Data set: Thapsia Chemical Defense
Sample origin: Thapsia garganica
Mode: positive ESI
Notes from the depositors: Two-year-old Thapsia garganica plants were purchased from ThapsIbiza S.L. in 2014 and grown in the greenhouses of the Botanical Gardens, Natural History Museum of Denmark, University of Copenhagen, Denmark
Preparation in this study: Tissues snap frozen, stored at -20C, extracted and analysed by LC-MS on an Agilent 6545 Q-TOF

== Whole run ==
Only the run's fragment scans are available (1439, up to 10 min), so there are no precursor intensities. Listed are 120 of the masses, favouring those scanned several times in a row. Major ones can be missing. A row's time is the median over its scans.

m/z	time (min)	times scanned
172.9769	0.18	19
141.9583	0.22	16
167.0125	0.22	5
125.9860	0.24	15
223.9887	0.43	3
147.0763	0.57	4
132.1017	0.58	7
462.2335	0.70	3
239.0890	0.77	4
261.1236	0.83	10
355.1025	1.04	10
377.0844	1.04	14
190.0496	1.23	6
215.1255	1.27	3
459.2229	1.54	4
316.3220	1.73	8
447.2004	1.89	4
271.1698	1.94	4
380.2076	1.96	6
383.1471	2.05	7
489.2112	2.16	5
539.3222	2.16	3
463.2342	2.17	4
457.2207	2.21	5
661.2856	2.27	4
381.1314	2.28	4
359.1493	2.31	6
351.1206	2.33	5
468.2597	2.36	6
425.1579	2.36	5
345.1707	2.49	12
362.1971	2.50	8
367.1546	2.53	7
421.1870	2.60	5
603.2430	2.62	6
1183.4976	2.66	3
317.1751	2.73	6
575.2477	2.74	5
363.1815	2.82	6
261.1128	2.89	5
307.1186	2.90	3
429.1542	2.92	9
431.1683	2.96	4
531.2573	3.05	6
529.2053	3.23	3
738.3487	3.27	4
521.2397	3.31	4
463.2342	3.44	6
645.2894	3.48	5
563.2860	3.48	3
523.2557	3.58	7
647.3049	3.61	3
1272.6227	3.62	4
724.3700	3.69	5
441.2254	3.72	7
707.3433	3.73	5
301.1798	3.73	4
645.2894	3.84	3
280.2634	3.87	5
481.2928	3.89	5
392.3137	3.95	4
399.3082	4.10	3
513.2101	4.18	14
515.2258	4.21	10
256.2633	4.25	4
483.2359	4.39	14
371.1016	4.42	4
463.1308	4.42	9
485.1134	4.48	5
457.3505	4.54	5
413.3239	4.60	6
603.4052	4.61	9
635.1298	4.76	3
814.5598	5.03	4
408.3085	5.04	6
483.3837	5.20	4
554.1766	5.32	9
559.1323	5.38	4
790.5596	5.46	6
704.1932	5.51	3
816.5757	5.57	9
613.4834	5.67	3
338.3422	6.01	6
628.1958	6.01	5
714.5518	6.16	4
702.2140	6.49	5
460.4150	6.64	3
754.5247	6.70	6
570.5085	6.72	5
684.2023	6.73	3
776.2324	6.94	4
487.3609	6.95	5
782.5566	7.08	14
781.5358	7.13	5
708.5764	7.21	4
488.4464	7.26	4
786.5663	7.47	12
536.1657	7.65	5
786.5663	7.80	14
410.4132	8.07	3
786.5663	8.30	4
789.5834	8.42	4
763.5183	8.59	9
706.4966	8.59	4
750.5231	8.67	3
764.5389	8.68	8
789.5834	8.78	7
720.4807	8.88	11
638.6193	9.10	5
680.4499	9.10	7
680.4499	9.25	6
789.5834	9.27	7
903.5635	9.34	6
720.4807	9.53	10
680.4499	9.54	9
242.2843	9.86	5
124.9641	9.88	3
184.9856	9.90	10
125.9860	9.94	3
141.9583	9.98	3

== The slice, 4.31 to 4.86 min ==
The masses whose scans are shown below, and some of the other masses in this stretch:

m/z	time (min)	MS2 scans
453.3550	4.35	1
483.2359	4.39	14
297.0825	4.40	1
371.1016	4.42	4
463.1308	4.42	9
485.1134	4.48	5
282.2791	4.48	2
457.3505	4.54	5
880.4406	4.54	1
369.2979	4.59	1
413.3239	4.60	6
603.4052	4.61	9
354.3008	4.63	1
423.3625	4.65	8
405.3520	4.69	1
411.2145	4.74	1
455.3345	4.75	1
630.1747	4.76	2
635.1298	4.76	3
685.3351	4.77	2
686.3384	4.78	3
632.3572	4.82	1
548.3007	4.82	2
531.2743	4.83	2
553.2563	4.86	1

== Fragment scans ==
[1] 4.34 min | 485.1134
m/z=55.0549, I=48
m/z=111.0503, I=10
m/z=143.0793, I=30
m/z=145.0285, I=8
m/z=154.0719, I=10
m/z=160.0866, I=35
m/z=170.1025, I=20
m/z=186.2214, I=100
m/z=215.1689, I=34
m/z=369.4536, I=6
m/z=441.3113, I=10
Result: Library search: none. Formula: undetermined. Small ions: 170.1025 C6H12N5O+, 55.0549 C4H7+.

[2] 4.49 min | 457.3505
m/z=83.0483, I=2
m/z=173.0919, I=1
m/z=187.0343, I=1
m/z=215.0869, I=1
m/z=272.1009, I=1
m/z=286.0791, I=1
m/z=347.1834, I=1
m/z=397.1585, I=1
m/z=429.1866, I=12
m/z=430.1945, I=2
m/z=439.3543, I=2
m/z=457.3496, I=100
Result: Tentative composition C24H50NaO6+. This ion alone may not settle the call.

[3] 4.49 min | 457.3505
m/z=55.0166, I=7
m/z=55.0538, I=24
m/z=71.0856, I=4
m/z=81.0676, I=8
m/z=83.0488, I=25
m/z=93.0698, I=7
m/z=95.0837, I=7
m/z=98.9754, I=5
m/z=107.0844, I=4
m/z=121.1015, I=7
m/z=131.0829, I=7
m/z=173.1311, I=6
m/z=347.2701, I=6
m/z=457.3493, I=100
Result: [M+Na]+ of C24H50O6; a weak lead is CCCCCCCCCCCCCCOCCOCCOCCOCCOCCO or something close to it. This ion alone may not settle the call.
Annotated peaks:
55.0538 C4H7+
71.0856 C5H11+
83.0488 C5H7O+
93.0698 C7H9+
107.0844 C8H11+
121.1015 C9H13+
173.1311 C13H17+
457.3493 C24H50NaO6+ (precursor)

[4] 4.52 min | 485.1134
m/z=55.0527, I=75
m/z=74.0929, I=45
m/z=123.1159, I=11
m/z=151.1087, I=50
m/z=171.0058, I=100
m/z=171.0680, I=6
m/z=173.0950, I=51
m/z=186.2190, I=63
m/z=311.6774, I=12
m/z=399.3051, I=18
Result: Tentative composition C23H21F3N2NaO3S+. This ion alone may not settle the call.

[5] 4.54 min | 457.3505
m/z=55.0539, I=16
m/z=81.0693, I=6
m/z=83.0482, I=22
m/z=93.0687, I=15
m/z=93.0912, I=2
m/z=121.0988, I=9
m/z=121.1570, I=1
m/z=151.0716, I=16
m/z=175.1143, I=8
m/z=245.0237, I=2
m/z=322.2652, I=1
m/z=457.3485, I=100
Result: Likely formula C24H50O6 ([M+Na]+, ion C24H50NaO6+). This ion alone may not settle the call.
Annotated peaks:
55.0539 C4H7+
81.0693 C6H9+
83.0482 C5H7O+
93.0687 C7H9+
457.3485 C24H50NaO6+ (precursor)

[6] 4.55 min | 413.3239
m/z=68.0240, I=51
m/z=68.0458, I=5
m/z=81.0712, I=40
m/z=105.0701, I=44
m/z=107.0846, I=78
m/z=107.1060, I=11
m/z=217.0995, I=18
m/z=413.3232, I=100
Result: Likely formula C22H46O5 ([M+Na]+, ion C22H46NaO5+). This scan alone may not settle the call.
Chance of each structure for C22H46O5 [M+Na]+:
2-[2-[2-(2-tetradecoxyethoxy)ethoxy]ethoxy]ethanol, CCCCCCCCCCCCCCOCCOCCOCCOCCO: 35%
other: 65%
Annotated peaks:
105.0701 C8H9+
107.0846 C8H11+
413.3232 C22H46NaO5+ (precursor)

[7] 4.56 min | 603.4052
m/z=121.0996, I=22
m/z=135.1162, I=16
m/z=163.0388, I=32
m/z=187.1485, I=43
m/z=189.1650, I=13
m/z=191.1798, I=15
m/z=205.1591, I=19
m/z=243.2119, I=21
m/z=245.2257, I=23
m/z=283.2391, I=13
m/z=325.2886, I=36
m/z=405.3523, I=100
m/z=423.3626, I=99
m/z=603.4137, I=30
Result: Tentative composition C39H55O5+. Likely class: Prenol lipids.
Annotated peaks:
135.1162 C10H15+
163.0388 C9H7O3+
187.1485 C14H19+
191.1798 C14H23+
205.1591 C14H21O+
245.2257 C18H29+
325.2886 C24H37+
405.3523 C30H45+
423.3626 C30H47O+

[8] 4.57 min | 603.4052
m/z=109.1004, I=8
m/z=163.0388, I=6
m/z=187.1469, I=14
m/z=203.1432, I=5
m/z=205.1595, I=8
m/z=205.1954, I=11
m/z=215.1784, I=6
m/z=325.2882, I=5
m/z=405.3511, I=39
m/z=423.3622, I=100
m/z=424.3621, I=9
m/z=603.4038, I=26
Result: Composition C39H55O5+; not identified further. Likely class: Prenol lipids.
Annotated peaks:
109.1004 C8H13+
163.0388 C9H7O3+
187.1469 C14H19+
203.1432 C14H19O+
205.1954 C15H25+
215.1784 C16H23+
325.2882 C24H37+
405.3511 C30H45+
423.3622 C30H47O+
603.4038 C39H55O5+ (precursor)

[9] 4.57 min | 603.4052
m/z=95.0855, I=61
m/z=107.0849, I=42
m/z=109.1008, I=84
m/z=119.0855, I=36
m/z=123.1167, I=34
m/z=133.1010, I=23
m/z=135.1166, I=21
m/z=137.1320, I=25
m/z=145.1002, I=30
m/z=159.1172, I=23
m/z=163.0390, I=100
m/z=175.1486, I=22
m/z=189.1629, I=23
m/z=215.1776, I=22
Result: Tentative composition C39H55O5+.
Annotated peaks:
95.0855 C7H11+
107.0849 C8H11+
109.1008 C8H13+
119.0855 C9H11+
123.1167 C9H15+
133.1010 C10H13+
135.1166 C10H15+
137.1320 C10H17+
145.1002 C11H13+
159.1172 C12H15+
163.0390 C9H7O3+
175.1486 C13H19+
189.1629 C14H21+

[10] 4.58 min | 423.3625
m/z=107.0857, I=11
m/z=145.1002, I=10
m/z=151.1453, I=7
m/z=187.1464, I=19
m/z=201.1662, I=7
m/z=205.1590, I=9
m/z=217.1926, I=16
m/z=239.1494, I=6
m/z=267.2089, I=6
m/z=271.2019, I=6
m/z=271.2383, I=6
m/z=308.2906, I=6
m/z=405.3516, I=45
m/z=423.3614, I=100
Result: Composition C30H47O+; not identified further. Likely class: Prenol lipids.
Annotated peaks:
107.0857 C8H11+
145.1002 C11H13+
205.1590 C14H21O+
267.2089 C20H27+
405.3516 C30H45+ loss of H2O
423.3614 C30H47O+ (precursor)

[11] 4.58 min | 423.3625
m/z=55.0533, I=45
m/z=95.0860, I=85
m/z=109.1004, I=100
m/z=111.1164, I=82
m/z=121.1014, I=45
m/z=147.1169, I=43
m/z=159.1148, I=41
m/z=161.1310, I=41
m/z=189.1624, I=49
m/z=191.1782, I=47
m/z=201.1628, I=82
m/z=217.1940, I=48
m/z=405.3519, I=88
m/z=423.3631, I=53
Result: Tentative composition C30H47O+.
Chance of each structure for C30H48O2 [M+H-H2O]+:
Ganodermadiol, CC(=CCCC(C)C1CCC2(C)C3=CCC4C(C)(CCC(O)C4(C)C)C3=CCC12C)CO: 15%
CC(C)=CCC(O)C(C)C1CCC2(C)C3=CCC4C(C)(CCC(O)C4(C)C)C3=CCC12C: 3%
other: 82%
Annotated peaks:
55.0533 C4H7+
95.0860 C7H11+
109.1004 C8H13+
111.1164 C8H15+
121.1014 C9H13+
147.1169 C11H15+
189.1624 C14H21+
191.1782 C14H23+
201.1628 C15H21+
217.1940 C16H25+
405.3519 C30H45+ loss of H2O
423.3631 C30H47O+ (precursor)

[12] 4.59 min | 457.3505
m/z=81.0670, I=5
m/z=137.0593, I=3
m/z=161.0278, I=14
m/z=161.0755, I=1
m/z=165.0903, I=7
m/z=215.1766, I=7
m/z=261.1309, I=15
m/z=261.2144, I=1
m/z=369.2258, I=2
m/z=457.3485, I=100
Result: Tentative composition C24H50NaO6+. This ion alone may not settle the call.
Annotated peaks:
137.0593 C8H9O2+
165.0903 C10H13O2+
261.1309 C10H22NaO6+
457.3485 C24H50NaO6+ (precursor)

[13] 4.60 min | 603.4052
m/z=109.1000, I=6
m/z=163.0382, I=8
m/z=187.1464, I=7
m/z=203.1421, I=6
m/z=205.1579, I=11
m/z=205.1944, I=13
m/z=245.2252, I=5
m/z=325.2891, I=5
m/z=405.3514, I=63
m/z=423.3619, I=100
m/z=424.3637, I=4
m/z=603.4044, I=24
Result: Composition C39H55O5+; not identified further. Likely class: Prenol lipids.
Annotated peaks:
109.1000 C8H13+
163.0382 C9H7O3+
203.1421 C14H19O+
205.1579 C14H21O+
205.1944 C15H25+
245.2252 C18H29+
325.2891 C24H37+
405.3514 C30H45+
423.3619 C30H47O+
603.4044 C39H55O5+ (precursor)

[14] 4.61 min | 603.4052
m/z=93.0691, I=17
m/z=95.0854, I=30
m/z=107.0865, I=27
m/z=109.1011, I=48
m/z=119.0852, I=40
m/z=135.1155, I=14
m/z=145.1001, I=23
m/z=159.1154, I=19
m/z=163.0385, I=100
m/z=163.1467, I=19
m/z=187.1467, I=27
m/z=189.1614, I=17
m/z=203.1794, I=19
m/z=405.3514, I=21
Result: Tentative composition C39H55O5+.
Annotated peaks:
93.0691 C7H9+
95.0854 C7H11+
109.1011 C8H13+
119.0852 C9H11+
135.1155 C10H15+
145.1001 C11H13+
163.0385 C9H7O3+
187.1467 C14H19+
203.1794 C15H23+
405.3514 C30H45+

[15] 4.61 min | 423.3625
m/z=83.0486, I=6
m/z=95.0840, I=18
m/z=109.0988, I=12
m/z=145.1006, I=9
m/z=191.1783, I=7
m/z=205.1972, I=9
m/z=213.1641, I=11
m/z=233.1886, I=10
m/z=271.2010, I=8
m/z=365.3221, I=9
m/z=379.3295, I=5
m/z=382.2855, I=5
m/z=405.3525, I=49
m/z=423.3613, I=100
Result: Likely formula C30H46O ([M+H]+, ion C30H47O+).
Annotated peaks:
83.0486 C5H7O+
145.1006 C11H13+
191.1783 C14H23+
213.1641 C16H21+
233.1886 C16H25O+
405.3525 C30H45+ loss of H2O
423.3613 C30H47O+ (precursor)

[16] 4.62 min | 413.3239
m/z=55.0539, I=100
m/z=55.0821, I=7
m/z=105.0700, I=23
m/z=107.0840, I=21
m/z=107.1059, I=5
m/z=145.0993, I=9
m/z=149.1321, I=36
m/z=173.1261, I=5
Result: Likely formula C22H46O5 ([M+Na]+, ion C22H46NaO5+). This scan alone may not settle the call.
Chance of each structure for C22H46O5 [M+Na]+:
2-[2-[2-(2-tetradecoxyethoxy)ethoxy]ethoxy]ethanol, CCCCCCCCCCCCCCOCCOCCOCCOCCO: 35%
other: 65%
Annotated peaks:
55.0539 C4H7+
105.0700 C8H9+
149.1321 C11H17+

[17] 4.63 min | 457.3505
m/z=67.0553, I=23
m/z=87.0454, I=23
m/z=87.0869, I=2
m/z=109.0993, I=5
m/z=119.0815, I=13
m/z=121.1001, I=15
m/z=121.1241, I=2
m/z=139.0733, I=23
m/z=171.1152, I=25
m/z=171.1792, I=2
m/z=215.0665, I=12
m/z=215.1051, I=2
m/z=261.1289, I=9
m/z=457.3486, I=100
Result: Tentative composition C24H50NaO6+. This ion alone may not settle the call.

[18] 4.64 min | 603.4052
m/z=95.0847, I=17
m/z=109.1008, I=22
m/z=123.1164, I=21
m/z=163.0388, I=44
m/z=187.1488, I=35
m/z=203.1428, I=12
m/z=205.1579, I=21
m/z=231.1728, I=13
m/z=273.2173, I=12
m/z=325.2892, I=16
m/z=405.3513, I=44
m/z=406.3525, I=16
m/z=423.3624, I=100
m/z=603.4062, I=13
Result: Tentative composition C39H55O5+. Likely class: Prenol lipids.
Annotated peaks:
95.0847 C7H11+
109.1008 C8H13+
123.1164 C9H15+
163.0388 C9H7O3+
203.1428 C14H19O+
205.1579 C14H21O+
231.1728 C16H23O+
325.2892 C24H37+
405.3513 C30H45+
423.3624 C30H47O+
603.4062 C39H55O5+ (precursor)

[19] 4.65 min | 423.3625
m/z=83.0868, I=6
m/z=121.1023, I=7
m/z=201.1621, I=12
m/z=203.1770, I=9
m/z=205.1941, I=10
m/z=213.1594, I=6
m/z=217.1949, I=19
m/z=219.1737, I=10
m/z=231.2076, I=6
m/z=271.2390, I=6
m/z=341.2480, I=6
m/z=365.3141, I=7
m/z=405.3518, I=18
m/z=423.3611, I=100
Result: Composition C30H47O+; not identified further.

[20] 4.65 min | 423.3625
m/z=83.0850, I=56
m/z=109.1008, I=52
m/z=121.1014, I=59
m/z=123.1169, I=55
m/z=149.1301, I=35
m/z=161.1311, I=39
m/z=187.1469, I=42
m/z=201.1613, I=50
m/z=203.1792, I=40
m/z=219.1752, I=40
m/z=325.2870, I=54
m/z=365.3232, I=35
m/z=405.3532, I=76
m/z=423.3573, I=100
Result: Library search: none. Formula: undetermined. Small ions: 123.1169 C9H15+, 121.1014 C9H13+, 109.1008 C8H13+, 83.0850 C6H11+.

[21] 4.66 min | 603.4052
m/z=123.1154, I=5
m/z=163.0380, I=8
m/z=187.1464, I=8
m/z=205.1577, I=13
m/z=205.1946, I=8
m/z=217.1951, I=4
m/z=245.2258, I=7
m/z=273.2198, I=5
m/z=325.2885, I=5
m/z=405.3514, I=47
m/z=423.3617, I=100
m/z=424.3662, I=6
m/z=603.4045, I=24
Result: Composition C39H55O5+; not identified further. Likely class: Prenol lipids.
Annotated peaks:
163.0380 C9H7O3+
205.1577 C14H21O+
205.1946 C15H25+
217.1951 C16H25+
245.2258 C18H29+
273.2198 C19H29O+
325.2885 C24H37+
405.3514 C30H45+
423.3617 C30H47O+
603.4045 C39H55O5+ (precursor)

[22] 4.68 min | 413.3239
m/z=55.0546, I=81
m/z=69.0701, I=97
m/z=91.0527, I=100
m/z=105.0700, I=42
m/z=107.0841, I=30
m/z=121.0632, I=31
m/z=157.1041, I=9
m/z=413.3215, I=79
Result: Likely formula C22H46O5 ([M+Na]+, ion C22H46NaO5+). This scan alone may not settle the call.
Chance of each structure for C22H46O5 [M+Na]+:
2-[2-[2-(2-tetradecoxyethoxy)ethoxy]ethoxy]ethanol, CCCCCCCCCCCCCCOCCOCCOCCOCCO: 35%
other: 65%
Annotated peaks:
55.0546 C4H7+
69.0701 C5H9+
105.0700 C8H9+
413.3215 C22H46NaO5+ (precursor)

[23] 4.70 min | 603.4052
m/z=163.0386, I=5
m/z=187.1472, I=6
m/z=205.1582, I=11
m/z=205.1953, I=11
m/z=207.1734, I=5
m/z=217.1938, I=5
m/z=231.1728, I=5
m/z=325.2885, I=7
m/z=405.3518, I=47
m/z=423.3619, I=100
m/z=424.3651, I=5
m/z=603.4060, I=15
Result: Composition C39H55O5+; not identified further. Likely class: Prenol lipids.
Annotated peaks:
163.0386 C9H7O3+
187.1472 C14H19+
205.1582 C14H21O+
205.1953 C15H25+
207.1734 C14H23O+
217.1938 C16H25+
231.1728 C16H23O+
325.2885 C24H37+
405.3518 C30H45+
423.3619 C30H47O+
603.4060 C39H55O5+ (precursor)

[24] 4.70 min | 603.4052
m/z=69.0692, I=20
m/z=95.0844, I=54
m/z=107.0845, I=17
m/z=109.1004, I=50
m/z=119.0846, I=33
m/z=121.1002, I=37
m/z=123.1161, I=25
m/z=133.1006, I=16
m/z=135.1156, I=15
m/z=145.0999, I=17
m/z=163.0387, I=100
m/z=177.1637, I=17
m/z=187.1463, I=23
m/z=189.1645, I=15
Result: Tentative composition C39H55O5+.
Annotated peaks:
69.0692 C5H9+
95.0844 C7H11+
107.0845 C8H11+
109.1004 C8H13+
119.0846 C9H11+
121.1002 C9H13+
123.1161 C9H15+
133.1006 C10H13+
135.1156 C10H15+
145.0999 C11H13+
163.0387 C9H7O3+
177.1637 C13H21+

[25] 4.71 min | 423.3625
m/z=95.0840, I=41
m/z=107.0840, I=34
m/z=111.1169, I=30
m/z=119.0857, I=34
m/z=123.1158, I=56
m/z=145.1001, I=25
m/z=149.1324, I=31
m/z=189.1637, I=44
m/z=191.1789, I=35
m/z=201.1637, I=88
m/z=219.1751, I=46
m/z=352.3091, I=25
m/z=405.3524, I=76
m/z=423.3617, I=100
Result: Composition C30H47O+; not identified further.
Annotated peaks:
111.1169 C8H15+
119.0857 C9H11+
123.1158 C9H15+
145.1001 C11H13+
149.1324 C11H17+
189.1637 C14H21+
191.1789 C14H23+
201.1637 C15H21+
219.1751 C15H23O+
405.3524 C30H45+ loss of H2O
423.3617 C30H47O+ (precursor)

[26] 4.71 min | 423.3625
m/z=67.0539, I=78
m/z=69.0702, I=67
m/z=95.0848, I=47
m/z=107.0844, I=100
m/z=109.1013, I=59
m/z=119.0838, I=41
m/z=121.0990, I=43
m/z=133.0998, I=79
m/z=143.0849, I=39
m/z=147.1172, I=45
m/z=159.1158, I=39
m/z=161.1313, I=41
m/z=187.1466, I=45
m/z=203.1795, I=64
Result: Tentative composition C30H47O+.
Annotated peaks:
67.0539 C5H7+
69.0702 C5H9+
95.0848 C7H11+
107.0844 C8H11+
109.1013 C8H13+
143.0849 C11H11+
147.1172 C11H15+
159.1158 C12H15+
161.1313 C12H17+
187.1466 C14H19+
203.1795 C15H23+

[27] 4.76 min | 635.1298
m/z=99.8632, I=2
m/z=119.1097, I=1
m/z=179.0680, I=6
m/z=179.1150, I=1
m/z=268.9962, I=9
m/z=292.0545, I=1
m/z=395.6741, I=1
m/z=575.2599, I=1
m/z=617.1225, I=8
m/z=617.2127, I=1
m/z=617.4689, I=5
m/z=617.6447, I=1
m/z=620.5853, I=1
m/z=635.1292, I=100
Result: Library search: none. Candidate ion formulas, none certain: C25H31BrF3N4O7+ 1.00. If right, neutral C25H30BrF3N4O7, [M+H]+. Under C25H31BrF3N4O7+: assigned ions: 617.1225 C25H29BrF3N4O6+, 179.0680 C8H10F3O+.

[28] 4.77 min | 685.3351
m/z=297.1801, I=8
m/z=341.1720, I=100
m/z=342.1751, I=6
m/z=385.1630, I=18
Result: Best formula C35H41FN10O4 as [M+H]+; not identified further.

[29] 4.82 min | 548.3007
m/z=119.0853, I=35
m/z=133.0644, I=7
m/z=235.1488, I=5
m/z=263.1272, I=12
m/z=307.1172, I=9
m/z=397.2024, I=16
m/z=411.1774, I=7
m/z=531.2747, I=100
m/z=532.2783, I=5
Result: Likely formula C33H38O6 ([M+NH4]+, ion C33H42NO6+).
Annotated peaks:
119.0853 C9H11+
133.0644 C9H9O+
235.1488 C18H19+
263.1272 C15H19O4+
307.1172 C16H19O6+
397.2024 C27H27NO2+•
411.1774 C24H27O6+
531.2747 C33H39O6+ loss of NH3

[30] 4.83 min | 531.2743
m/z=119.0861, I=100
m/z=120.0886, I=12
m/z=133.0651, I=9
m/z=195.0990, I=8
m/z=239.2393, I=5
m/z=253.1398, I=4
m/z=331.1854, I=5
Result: Comes out with scan 29, and together they fit one molecule, C33H38O6, as [M+NH4]+ there and [M+H]+ here. The ion is then C33H39O6+.
Annotated peaks:
119.0861 C9H11+
133.0651 C9H9O+

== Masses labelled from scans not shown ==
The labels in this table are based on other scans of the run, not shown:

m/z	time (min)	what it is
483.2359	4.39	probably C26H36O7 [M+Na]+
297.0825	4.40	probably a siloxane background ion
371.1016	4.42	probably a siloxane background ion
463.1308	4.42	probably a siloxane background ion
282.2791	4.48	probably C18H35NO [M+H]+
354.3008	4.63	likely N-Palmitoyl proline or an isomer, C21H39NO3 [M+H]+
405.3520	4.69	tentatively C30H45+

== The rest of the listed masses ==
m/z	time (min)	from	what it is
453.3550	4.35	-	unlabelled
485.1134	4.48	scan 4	tentatively C23H21F3N2NaO3S+
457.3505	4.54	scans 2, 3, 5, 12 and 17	tentatively CCCCCCCCCCCCCCOCCOCCOCCOCCOCCO or an isomer, C24H50O6 [M+Na]+, usually a lab contaminant
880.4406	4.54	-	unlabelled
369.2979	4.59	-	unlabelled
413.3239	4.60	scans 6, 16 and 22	probably C22H46O5 [M+Na]+
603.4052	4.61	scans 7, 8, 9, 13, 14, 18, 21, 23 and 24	tentatively C39H55O5+
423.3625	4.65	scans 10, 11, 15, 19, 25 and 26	probably C30H46O [M+H]+
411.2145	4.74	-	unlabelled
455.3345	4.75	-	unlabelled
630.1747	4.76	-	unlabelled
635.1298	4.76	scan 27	unlabelled
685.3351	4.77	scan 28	probably C35H41FN10O4 [M+H]+
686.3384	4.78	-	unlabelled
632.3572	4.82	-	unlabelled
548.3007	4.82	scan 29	probably C33H38O6 [M+NH4]+
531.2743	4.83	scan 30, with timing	probably [M+H]+ of the molecule that gives 548.3007 (C33H38O6)
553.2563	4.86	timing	probably [M+Na]+ of the molecule that gives 548.3007 (C33H38O6)

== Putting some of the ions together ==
- At 4.82 min, 3 masses probably come from one molecule, C33H38O6: 548.3007 [M+NH4]+, 531.2743 [M+H]+ and 553.2563 [M+Na]+.